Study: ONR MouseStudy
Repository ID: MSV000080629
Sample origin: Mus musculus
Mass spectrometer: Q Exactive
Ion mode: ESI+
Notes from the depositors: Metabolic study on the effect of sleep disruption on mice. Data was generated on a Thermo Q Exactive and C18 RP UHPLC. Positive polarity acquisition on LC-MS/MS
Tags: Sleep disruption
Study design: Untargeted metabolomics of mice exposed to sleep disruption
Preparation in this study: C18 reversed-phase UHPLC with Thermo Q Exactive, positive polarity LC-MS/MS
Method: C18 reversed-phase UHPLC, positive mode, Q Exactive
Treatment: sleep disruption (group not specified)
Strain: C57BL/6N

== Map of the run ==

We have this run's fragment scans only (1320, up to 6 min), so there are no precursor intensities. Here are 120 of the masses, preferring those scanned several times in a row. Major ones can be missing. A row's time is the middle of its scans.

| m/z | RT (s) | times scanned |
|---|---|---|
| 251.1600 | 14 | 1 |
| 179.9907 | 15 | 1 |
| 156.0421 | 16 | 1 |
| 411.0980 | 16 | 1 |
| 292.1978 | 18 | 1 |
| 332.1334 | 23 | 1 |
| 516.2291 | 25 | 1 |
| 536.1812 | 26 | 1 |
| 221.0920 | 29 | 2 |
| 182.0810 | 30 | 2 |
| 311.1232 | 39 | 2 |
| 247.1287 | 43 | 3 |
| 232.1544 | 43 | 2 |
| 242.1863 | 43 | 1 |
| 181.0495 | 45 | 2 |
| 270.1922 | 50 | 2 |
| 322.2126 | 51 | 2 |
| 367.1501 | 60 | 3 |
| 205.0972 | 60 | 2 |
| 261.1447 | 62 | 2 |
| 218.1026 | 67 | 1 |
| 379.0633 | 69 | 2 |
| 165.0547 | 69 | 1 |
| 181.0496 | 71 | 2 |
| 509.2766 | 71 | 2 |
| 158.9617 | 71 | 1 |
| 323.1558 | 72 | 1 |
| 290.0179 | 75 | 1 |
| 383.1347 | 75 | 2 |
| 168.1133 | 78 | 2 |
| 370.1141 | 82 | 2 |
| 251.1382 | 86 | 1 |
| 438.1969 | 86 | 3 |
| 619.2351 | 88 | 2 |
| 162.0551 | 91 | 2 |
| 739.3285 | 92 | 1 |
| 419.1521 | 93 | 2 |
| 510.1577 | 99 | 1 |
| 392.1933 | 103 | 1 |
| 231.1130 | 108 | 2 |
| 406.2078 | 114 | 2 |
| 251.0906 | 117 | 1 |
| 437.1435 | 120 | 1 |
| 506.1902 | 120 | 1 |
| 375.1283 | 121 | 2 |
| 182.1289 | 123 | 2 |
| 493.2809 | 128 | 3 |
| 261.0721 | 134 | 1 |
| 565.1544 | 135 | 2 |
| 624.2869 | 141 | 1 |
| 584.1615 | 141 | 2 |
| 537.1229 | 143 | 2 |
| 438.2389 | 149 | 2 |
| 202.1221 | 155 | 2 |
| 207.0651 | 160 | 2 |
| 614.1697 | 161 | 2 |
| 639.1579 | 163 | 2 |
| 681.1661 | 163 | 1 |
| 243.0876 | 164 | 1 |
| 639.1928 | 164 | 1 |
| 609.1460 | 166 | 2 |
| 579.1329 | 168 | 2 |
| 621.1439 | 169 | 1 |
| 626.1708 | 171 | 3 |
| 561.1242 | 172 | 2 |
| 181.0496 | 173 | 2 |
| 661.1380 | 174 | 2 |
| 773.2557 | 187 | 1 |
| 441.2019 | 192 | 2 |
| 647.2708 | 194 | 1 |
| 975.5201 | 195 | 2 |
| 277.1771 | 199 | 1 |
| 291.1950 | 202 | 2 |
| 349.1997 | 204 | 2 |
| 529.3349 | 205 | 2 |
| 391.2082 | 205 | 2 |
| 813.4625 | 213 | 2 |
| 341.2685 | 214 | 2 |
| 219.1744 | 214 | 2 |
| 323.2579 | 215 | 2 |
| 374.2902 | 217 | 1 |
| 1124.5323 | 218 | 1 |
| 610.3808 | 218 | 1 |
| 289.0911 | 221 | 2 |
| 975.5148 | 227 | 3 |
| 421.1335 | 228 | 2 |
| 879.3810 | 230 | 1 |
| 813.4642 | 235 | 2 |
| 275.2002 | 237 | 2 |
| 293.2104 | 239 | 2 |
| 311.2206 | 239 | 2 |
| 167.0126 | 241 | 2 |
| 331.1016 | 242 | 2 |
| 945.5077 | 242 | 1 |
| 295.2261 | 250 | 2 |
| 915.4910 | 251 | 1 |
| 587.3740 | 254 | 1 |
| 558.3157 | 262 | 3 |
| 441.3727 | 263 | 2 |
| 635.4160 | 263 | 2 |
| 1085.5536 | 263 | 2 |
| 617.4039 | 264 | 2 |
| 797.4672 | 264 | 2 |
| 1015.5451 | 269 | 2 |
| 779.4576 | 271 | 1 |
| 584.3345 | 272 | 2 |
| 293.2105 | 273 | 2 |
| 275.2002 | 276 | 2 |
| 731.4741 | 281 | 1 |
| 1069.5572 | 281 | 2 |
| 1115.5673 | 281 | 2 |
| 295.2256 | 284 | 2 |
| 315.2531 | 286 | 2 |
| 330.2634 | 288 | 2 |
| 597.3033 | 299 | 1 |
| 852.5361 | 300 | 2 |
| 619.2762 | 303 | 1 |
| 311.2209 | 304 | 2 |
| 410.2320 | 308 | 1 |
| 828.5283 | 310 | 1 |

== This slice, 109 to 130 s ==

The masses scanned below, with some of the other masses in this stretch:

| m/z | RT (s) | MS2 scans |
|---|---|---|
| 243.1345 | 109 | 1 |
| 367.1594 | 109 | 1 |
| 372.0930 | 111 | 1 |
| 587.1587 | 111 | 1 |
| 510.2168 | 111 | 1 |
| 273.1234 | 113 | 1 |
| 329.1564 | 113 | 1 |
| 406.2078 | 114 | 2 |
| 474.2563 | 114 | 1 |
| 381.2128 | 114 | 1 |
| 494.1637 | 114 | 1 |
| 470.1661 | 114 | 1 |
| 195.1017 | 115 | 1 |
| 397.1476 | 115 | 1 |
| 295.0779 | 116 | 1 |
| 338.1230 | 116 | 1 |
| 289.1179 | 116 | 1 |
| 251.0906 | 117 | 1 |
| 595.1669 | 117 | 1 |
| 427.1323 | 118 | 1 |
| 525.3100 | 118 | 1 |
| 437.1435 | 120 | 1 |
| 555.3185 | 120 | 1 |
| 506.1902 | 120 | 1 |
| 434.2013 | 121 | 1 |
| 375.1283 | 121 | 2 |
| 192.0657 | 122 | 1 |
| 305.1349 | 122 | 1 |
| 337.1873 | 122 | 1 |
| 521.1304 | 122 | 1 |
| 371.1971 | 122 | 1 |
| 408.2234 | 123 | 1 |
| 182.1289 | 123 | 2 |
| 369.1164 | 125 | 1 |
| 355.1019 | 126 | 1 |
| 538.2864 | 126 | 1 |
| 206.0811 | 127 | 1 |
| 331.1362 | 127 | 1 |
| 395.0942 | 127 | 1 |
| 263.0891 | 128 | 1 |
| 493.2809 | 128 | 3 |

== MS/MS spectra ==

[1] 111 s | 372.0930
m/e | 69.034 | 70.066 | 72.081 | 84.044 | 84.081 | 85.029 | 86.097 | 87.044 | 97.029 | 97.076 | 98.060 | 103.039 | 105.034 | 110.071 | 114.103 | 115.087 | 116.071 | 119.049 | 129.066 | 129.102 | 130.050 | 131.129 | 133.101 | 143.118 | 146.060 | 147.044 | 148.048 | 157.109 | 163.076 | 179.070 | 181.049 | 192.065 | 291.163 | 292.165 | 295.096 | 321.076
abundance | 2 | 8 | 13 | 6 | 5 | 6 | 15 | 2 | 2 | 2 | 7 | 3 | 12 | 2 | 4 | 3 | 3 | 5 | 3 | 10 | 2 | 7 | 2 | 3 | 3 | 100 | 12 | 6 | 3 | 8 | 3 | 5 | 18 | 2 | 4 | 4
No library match. Candidate ion formulas, none certain: C16H14N5O6+ 0.18. Small ions: 131.129 C5H15N4+, 86.097 C5H12N+, 85.029 C4H5O2+, 84.081 C5H10N+, 84.044 C4H6NO+, 72.081 C4H10N+, 70.066 C4H8N+. Possible markers: 86.097 (leucine or isoleucine immonium).

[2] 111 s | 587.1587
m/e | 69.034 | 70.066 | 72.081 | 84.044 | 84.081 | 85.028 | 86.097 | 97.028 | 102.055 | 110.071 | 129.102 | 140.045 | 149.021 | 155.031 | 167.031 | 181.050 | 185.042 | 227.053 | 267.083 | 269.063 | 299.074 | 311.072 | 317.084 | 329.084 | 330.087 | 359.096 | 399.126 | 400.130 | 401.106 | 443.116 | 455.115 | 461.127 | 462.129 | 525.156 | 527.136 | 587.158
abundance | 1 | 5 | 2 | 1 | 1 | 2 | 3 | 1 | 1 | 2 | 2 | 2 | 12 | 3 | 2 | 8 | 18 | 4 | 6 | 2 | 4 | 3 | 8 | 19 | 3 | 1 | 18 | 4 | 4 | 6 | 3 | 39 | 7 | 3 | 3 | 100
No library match. Formula: undetermined. Small ions: 86.097 C5H12N+, 70.066 C4H8N+.

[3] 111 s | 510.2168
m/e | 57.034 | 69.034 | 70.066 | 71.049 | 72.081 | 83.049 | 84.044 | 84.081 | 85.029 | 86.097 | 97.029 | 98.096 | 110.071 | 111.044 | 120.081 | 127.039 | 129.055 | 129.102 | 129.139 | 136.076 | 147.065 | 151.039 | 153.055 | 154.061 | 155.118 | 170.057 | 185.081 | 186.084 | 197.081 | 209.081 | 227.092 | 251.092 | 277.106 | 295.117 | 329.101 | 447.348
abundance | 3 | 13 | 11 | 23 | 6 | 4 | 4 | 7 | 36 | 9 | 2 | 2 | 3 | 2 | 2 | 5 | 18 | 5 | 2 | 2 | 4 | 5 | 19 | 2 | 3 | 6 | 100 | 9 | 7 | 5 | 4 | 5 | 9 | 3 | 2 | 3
Tentatively COc1cc(OC2OC(CO)C(O)C(O)C2OC2OC(C)C(O)C(O)C2O)cc(OC)c1OC or a related isomer (C21H32O13, [M+NH4]+). (p = 0.52).
Annotated peaks: 277.106: C15H17O5+; 251.092: C13H15O5+; 209.081: C11H13O4+; 197.081: C10H13O4+; 185.081: C9H13O4+; 153.055: C8H9O3+; 151.039: C8H7O3+; 147.065: C6H11O4+; 129.055: C6H9O3+; 127.039: C6H7O3+; 85.029: C4H5O2+; 83.049: C5H7O+; 71.049: C4H7O+; 69.034: C4H5O+

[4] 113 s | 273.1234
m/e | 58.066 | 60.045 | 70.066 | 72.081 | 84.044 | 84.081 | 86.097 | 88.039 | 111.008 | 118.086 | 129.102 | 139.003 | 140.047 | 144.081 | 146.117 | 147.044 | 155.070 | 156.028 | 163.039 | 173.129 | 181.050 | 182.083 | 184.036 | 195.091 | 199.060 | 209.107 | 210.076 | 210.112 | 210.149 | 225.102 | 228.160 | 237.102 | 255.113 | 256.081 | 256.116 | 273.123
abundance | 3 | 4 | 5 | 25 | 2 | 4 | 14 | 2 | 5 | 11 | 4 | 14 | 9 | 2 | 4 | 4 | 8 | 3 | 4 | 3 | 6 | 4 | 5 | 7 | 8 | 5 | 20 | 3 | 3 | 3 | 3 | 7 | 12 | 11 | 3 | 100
Likely formula C15H16N2O3 ([M+H]+, ion C15H17N2O3+). A better scan would help confirm this. (p = 0.84).
Possible structures for C15H16N2O3 [M+H]+ (probability): 0.10 4-(9H-Pyrido[3,4-b]indol-1-yl)-1,2,4-butanetriol, OCC(O)CC(O)c1nccc2c1[nH]c1ccccc12; 0.04 OCC(O)C(O)Cc1nccc2c1[nH]c1ccccc12 (in silico); 0.86 other
Annotated peaks: 273.123: C15H17N2O3+ (precursor); 255.113: C15H15N2O2+ (loss of H2O); 237.102: C15H13N2O+ (loss of 2 H2O); 225.102: C14H13N2O+ (loss of CH4O2); 209.107: C14H13N2+ (loss of CH2O2 + H2O); 195.091: C13H11N2+ (loss of C2H6O3); 182.083: C12H10N2+•; 163.039: C9H7O3+; 155.070: C8H11O3+; 147.044: C9H7O2+; 144.081: C10H10N+; 140.047: C7H8O3+•; 118.086: C5H12NO2+; 111.008: C5H3O3+; 88.039: C3H6NO2+; 86.097: C5H12N+; 84.081: C5H10N+; 84.044: C4H6NO+; 72.081: C4H10N+; 70.066: C4H8N+; 60.045: C2H6NO+; 58.066: C3H8N+

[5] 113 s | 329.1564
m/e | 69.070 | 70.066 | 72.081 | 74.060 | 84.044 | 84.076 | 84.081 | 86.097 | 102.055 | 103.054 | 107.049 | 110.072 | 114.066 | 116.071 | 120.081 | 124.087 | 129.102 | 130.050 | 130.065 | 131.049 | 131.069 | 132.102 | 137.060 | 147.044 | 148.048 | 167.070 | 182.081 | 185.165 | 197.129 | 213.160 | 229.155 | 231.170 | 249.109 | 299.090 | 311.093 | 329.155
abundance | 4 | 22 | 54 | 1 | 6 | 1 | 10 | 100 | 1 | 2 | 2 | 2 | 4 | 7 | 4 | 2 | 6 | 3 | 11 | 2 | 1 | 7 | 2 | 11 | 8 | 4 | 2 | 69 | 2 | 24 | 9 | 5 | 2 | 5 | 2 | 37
Tentative composition C15H22N4NaO3+. This ion alone may not settle the call. (p = 0.56).
Annotated peaks: 329.155: C15H22N4NaO3+ (precursor); 213.160: C11H21N2O2+; 167.070: C9H11O3+; 148.048: C5H7N3NaO+; 147.044: C9H7O2+; 132.102: C6H14NO2+; 130.065: C9H8N+; 129.102: C6H13N2O+; 116.071: C5H10NO2+; 86.097: C5H12N+; 84.081: C5H10N+; 84.044: C4H6NO+; 72.081: C4H10N+; 70.066: C4H8N+; 69.070: C5H9+

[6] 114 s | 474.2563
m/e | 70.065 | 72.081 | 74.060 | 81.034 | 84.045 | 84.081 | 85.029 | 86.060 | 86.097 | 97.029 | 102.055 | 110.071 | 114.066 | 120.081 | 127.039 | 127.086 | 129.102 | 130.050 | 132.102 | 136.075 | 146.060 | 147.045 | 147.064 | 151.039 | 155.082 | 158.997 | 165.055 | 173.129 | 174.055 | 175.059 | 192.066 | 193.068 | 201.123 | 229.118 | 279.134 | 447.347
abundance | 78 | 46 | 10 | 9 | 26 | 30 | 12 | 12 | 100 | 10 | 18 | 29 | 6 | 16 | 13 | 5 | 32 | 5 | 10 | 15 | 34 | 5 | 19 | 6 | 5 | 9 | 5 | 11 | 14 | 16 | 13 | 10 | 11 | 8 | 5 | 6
Likely formula C20H35N5O8 ([M+H]+, ion C20H36N5O8+). A better scan would help confirm this. (p = 0.90).
Annotated peaks: 279.134: C14H19N2O4+; 229.118: C10H17N2O4+; 201.123: C9H17N2O3+; 192.066: C10H10NO3+; 174.055: C10H8NO2+; 173.129: C8H17N2O2+; 165.055: C9H9O3+; 155.082: C7H11N2O2+; 151.039: C8H7O3+; 147.045: C9H7O2+; 146.060: C9H8NO+; 136.075: C8H10NO+; 132.102: C6H14NO2+; 130.050: C5H8NO3+; 129.102: C6H13N2O+; 127.086: C6H11N2O+; 127.039: C6H7O3+; 120.081: C8H10N+; 114.066: C4H8N3O+; 110.071: C5H8N3+; 102.055: C4H8NO2+; 97.029: C5H5O2+; 86.097: C5H12N+; 86.060: C4H8NO+; 85.029: C4H5O2+; 84.081: C5H10N+; 84.045: C4H6NO+; 81.034: C5H5O+; 74.060: C3H8NO+; 72.081: C4H10N+; 70.065: C4H8N+

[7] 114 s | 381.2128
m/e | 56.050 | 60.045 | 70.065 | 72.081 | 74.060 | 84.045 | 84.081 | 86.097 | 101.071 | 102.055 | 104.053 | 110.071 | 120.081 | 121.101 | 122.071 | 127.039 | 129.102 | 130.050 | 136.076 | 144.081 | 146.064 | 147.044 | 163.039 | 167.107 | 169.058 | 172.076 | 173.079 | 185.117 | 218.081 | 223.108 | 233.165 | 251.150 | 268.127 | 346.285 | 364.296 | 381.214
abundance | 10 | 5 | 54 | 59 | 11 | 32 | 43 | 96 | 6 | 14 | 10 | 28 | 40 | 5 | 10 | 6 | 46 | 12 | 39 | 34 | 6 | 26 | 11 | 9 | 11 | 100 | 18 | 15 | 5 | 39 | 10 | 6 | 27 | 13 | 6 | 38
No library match. Candidate ion formulas, none certain: C18H29N4O5+ 0.16. Small ions: 144.081 C10H10N+, 136.076 C8H10NO+, 130.050 C5H8NO3+, 121.101 C9H13+, 120.081 C8H10N+, 102.055 C4H8NO2+, 101.071 C4H9N2O+, 86.097 C5H12N+, 84.081 C5H10N+, 84.045 C4H6NO+, 74.060 C3H8NO+, 72.081 C4H10N+, 70.065 C4H8N+, 60.045 C2H6NO+, 56.050 C3H6N+. Possible markers: 136.076 (tyrosine immonium), 120.081 (phenylalanine immonium), 86.097 (leucine or isoleucine immonium).

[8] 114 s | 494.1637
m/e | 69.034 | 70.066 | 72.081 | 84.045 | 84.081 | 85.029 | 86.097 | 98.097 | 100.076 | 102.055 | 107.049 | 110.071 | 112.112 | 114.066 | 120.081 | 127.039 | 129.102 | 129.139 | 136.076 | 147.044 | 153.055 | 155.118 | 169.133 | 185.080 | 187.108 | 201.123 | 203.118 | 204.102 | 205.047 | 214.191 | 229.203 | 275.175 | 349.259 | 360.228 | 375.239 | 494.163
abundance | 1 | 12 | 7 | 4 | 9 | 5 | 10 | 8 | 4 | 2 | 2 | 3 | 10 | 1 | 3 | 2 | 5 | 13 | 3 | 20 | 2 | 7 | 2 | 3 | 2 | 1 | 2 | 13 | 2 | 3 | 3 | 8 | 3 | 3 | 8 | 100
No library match. Formula: undetermined. Small ions: 129.139 C7H17N2+, 120.081 C8H10N+, 112.112 C7H14N+, 102.055 C4H8NO2+, 98.097 C6H12N+, 86.097 C5H12N+, 85.029 C4H5O2+, 84.081 C5H10N+, 84.045 C4H6NO+, 72.081 C4H10N+, 70.066 C4H8N+. Possible markers: 86.097 (leucine or isoleucine immonium), 84.081 (lysine or pipecolate immonium), 84.045 (glutamate or glutamine fragment).

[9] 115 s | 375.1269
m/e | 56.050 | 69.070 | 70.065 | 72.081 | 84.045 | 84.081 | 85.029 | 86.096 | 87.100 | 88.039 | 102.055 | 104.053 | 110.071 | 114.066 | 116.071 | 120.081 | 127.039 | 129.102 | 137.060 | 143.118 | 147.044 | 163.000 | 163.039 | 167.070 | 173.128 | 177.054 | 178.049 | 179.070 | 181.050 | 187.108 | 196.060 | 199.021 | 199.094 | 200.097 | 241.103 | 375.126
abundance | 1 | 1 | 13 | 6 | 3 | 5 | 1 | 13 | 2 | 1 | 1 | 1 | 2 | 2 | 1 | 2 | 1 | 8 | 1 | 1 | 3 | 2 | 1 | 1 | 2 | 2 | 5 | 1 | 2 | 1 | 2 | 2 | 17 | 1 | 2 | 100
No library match. Formula: undetermined. Losses from the precursor: C6H8O6 to 199.094. Small ions: 120.081 C8H10N+, 114.066 C4H8N3O+, 102.055 C4H8NO2+, 86.096 C5H12N+, 84.081 C5H10N+, 84.045 C4H6NO+, 72.081 C4H10N+, 70.065 C4H8N+. Possible markers: 86.096 (leucine or isoleucine immonium), 84.081 (lysine or pipecolate immonium), 84.045 (glutamate or glutamine fragment).

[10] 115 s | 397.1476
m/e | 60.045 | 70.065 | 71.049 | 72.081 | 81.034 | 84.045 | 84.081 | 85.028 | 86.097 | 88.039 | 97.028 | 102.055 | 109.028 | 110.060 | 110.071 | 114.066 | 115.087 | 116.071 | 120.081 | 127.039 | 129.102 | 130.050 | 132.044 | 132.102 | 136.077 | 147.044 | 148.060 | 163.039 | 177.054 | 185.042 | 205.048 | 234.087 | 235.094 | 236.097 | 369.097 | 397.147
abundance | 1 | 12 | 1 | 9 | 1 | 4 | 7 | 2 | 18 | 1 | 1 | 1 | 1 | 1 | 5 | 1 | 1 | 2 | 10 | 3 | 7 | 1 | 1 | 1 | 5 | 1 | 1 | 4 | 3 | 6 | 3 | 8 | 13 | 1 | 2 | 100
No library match. Formula: undetermined. Losses from the precursor: C6H10O5 to 235.094. Small ions: 136.077 C8H10NO+, 130.050 C5H8NO3+, 120.081 C8H10N+, 116.071 C5H10NO2+, 115.087 C5H11N2O+, 86.097 C5H12N+, 85.028 C4H5O2+, 84.081 C5H10N+, 84.045 C4H6NO+, 72.081 C4H10N+, 70.065 C4H8N+, 60.045 C2H6NO+. Possible markers: 136.077 (tyrosine immonium), 120.081 (phenylalanine immonium), 86.097 (leucine or isoleucine immonium).

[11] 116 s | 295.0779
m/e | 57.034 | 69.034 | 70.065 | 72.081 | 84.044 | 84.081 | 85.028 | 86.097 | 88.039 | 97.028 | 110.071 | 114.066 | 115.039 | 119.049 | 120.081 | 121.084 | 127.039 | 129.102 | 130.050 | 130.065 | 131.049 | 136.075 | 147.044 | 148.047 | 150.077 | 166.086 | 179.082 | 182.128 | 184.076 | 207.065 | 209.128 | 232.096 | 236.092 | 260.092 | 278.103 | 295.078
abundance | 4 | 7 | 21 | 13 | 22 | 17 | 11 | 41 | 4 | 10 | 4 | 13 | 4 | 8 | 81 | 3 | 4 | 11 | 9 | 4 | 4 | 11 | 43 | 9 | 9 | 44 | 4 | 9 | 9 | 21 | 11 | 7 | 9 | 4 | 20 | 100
Likely formula C10H18N2O4S2 ([M+H]+, ion C10H19N2O4S2+). A better scan would help confirm this. (p = 0.75).
Possible structures for C10H18N2O4S2 [M+H]+ (probability): 0.34 CCC(C)C1=NC(C(=O)NCCS(=O)(=O)O)CS1; 0.66 other
Annotated peaks: 295.078: C10H19N2O4S2+ (precursor); 179.082: C9H11N2O2+; 166.086: C9H12NO2+; 147.044: C9H7O2+; 136.075: C8H10NO+; 131.049: C9H7O+; 130.065: C9H8N+; 130.050: C5H8NO3+; 129.102: C6H13N2O+; 127.039: C6H7O3+; 120.081: C8H10N+; 119.049: C8H7O+; 115.039: C5H7O3+; 97.028: C5H5O2+; 88.039: C3H6NO2+; 86.097: C5H12N+; 85.028: C4H5O2+; 84.081: C5H10N+; 84.044: C4H6NO+; 72.081: C4H10N+; 70.065: C4H8N+; 69.034: C4H5O+; 57.034: C3H5O+

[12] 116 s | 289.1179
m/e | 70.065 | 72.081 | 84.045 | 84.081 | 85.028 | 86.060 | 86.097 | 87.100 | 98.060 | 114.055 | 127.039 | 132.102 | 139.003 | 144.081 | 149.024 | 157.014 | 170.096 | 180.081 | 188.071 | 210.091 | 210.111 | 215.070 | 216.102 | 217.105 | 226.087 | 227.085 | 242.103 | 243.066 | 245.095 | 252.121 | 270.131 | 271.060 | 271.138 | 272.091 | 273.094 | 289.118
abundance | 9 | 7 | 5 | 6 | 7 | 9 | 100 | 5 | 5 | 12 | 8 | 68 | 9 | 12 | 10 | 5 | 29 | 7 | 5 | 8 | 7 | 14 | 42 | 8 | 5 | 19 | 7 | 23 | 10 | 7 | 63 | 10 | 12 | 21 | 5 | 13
Tentative composition C15H17N2O4+. (p = 0.78).
Annotated peaks: 289.118: C15H17N2O4+ (precursor); 272.091: C15H14NO4+ (loss of NH3); 243.066: C14H11O4+ (loss of CH6N2); 226.087: C14H12NO2+ (loss of CH5NO2); 216.102: C13H14NO2+ (loss of C2H3NO2); 215.070: C13H11O3+ (loss of C2H6N2O); 210.091: C14H12NO+ (loss of CH5NO3); 188.071: C11H10NO2+; 180.081: C13H10N+; 170.096: C12H12N+; 149.024: C8H5O3+; 144.081: C10H10N+; 127.039: C6H7O3+; 114.055: C5H8NO2+; 98.060: C5H8NO+; 86.097: C5H12N+; 86.060: C4H8NO+; 85.028: C4H5O2+; 84.081: C5H10N+; 84.045: C4H6NO+; 72.081: C4H10N+; 70.065: C4H8N+

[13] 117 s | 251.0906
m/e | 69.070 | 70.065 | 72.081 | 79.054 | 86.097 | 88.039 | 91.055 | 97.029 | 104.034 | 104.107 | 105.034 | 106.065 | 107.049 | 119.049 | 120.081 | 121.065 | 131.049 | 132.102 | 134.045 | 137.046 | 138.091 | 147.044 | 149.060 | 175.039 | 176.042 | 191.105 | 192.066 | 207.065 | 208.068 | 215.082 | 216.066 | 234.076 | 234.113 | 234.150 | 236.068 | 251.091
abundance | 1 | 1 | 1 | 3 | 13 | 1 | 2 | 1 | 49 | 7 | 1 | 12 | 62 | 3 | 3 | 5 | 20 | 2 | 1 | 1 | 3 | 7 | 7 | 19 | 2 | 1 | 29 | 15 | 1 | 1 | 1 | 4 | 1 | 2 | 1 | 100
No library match. Formula: undetermined. Small ions: 106.065 C7H8N+, 104.107 C5H14NO+, 104.034 C3H6NO3+, 86.097 C5H12N+. Possible markers: 86.097 (leucine or isoleucine immonium).

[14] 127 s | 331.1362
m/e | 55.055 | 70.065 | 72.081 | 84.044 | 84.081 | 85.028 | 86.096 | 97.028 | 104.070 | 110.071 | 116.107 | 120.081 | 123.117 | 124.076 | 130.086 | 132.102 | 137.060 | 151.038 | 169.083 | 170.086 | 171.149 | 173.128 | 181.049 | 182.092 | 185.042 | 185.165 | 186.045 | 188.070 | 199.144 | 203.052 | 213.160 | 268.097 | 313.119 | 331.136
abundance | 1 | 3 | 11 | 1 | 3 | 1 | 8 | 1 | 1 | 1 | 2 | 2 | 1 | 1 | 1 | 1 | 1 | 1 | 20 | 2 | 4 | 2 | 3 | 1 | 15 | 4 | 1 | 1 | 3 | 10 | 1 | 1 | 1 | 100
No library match. Formula: undetermined. Losses from the precursor: C6H10O5 to 169.083. Small ions: 120.081 C8H10N+, 104.070 C4H10NO2+, 86.096 C5H12N+, 85.028 C4H5O2+, 84.081 C5H10N+, 72.081 C4H10N+, 70.065 C4H8N+. Possible markers: 86.096 (leucine or isoleucine immonium).

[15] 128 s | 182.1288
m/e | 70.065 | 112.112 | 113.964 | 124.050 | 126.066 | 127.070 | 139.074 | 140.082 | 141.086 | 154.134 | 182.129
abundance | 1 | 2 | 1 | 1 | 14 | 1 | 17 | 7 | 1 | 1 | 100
Likely formula C9H15N3O ([M+H]+, ion C9H16N3O+). (p = 0.88).
Annotated peaks: 182.129: C9H16N3O+ (precursor); 154.134: C8H16N3+ (loss of CO); 140.082: C6H10N3O+ (loss of C3H6); 139.074: C6H9N3O+•; 126.066: C5H8N3O+ (loss of C4H8); 124.050: C5H6N3O+ (loss of C4H10); 112.112: C7H14N+ (loss of C2H2N2O)

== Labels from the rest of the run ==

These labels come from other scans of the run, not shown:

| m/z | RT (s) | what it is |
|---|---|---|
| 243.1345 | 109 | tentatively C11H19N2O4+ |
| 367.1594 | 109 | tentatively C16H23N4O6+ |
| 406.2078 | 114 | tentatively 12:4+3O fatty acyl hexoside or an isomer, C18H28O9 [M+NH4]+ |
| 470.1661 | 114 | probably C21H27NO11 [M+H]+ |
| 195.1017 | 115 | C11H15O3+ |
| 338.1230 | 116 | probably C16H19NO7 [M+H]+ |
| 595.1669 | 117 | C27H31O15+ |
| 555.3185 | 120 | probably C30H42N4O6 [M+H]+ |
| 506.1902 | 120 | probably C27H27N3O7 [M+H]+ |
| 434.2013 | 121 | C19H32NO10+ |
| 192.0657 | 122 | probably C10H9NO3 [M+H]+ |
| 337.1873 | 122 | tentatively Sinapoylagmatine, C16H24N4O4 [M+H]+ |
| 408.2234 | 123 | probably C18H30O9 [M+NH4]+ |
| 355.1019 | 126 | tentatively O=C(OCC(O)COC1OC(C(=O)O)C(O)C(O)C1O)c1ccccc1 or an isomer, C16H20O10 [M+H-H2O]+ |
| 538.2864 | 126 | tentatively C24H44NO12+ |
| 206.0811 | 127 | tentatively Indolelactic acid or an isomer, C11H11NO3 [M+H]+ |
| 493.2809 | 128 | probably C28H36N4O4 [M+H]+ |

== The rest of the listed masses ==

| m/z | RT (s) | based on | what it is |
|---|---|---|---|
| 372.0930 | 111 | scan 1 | unassigned |
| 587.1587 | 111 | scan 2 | unassigned |
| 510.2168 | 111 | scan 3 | tentatively COc1cc(OC2OC(CO)C(O)C(O)C2OC2OC(C)C(O)C(O)C2O)cc(OC)c1OC or an isomer, C21H32O13 [M+NH4]+ |
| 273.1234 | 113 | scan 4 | probably C15H16N2O3 [M+H]+ |
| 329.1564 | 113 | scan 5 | tentatively C15H22N4NaO3+ |
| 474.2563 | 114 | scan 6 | probably C20H35N5O8 [M+H]+ |
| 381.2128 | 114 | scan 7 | unassigned |
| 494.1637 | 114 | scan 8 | unassigned |
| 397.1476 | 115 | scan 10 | unassigned |
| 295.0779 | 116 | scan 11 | probably C10H18N2O4S2 [M+H]+ |
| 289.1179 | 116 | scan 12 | tentatively C15H17N2O4+ |
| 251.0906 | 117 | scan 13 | unassigned |
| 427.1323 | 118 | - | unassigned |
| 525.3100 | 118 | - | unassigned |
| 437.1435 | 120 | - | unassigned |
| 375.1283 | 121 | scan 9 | unassigned |
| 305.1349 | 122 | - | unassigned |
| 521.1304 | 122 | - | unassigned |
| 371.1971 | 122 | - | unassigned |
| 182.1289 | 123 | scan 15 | probably C9H15N3O [M+H]+ |
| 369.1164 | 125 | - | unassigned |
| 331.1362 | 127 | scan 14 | unassigned |
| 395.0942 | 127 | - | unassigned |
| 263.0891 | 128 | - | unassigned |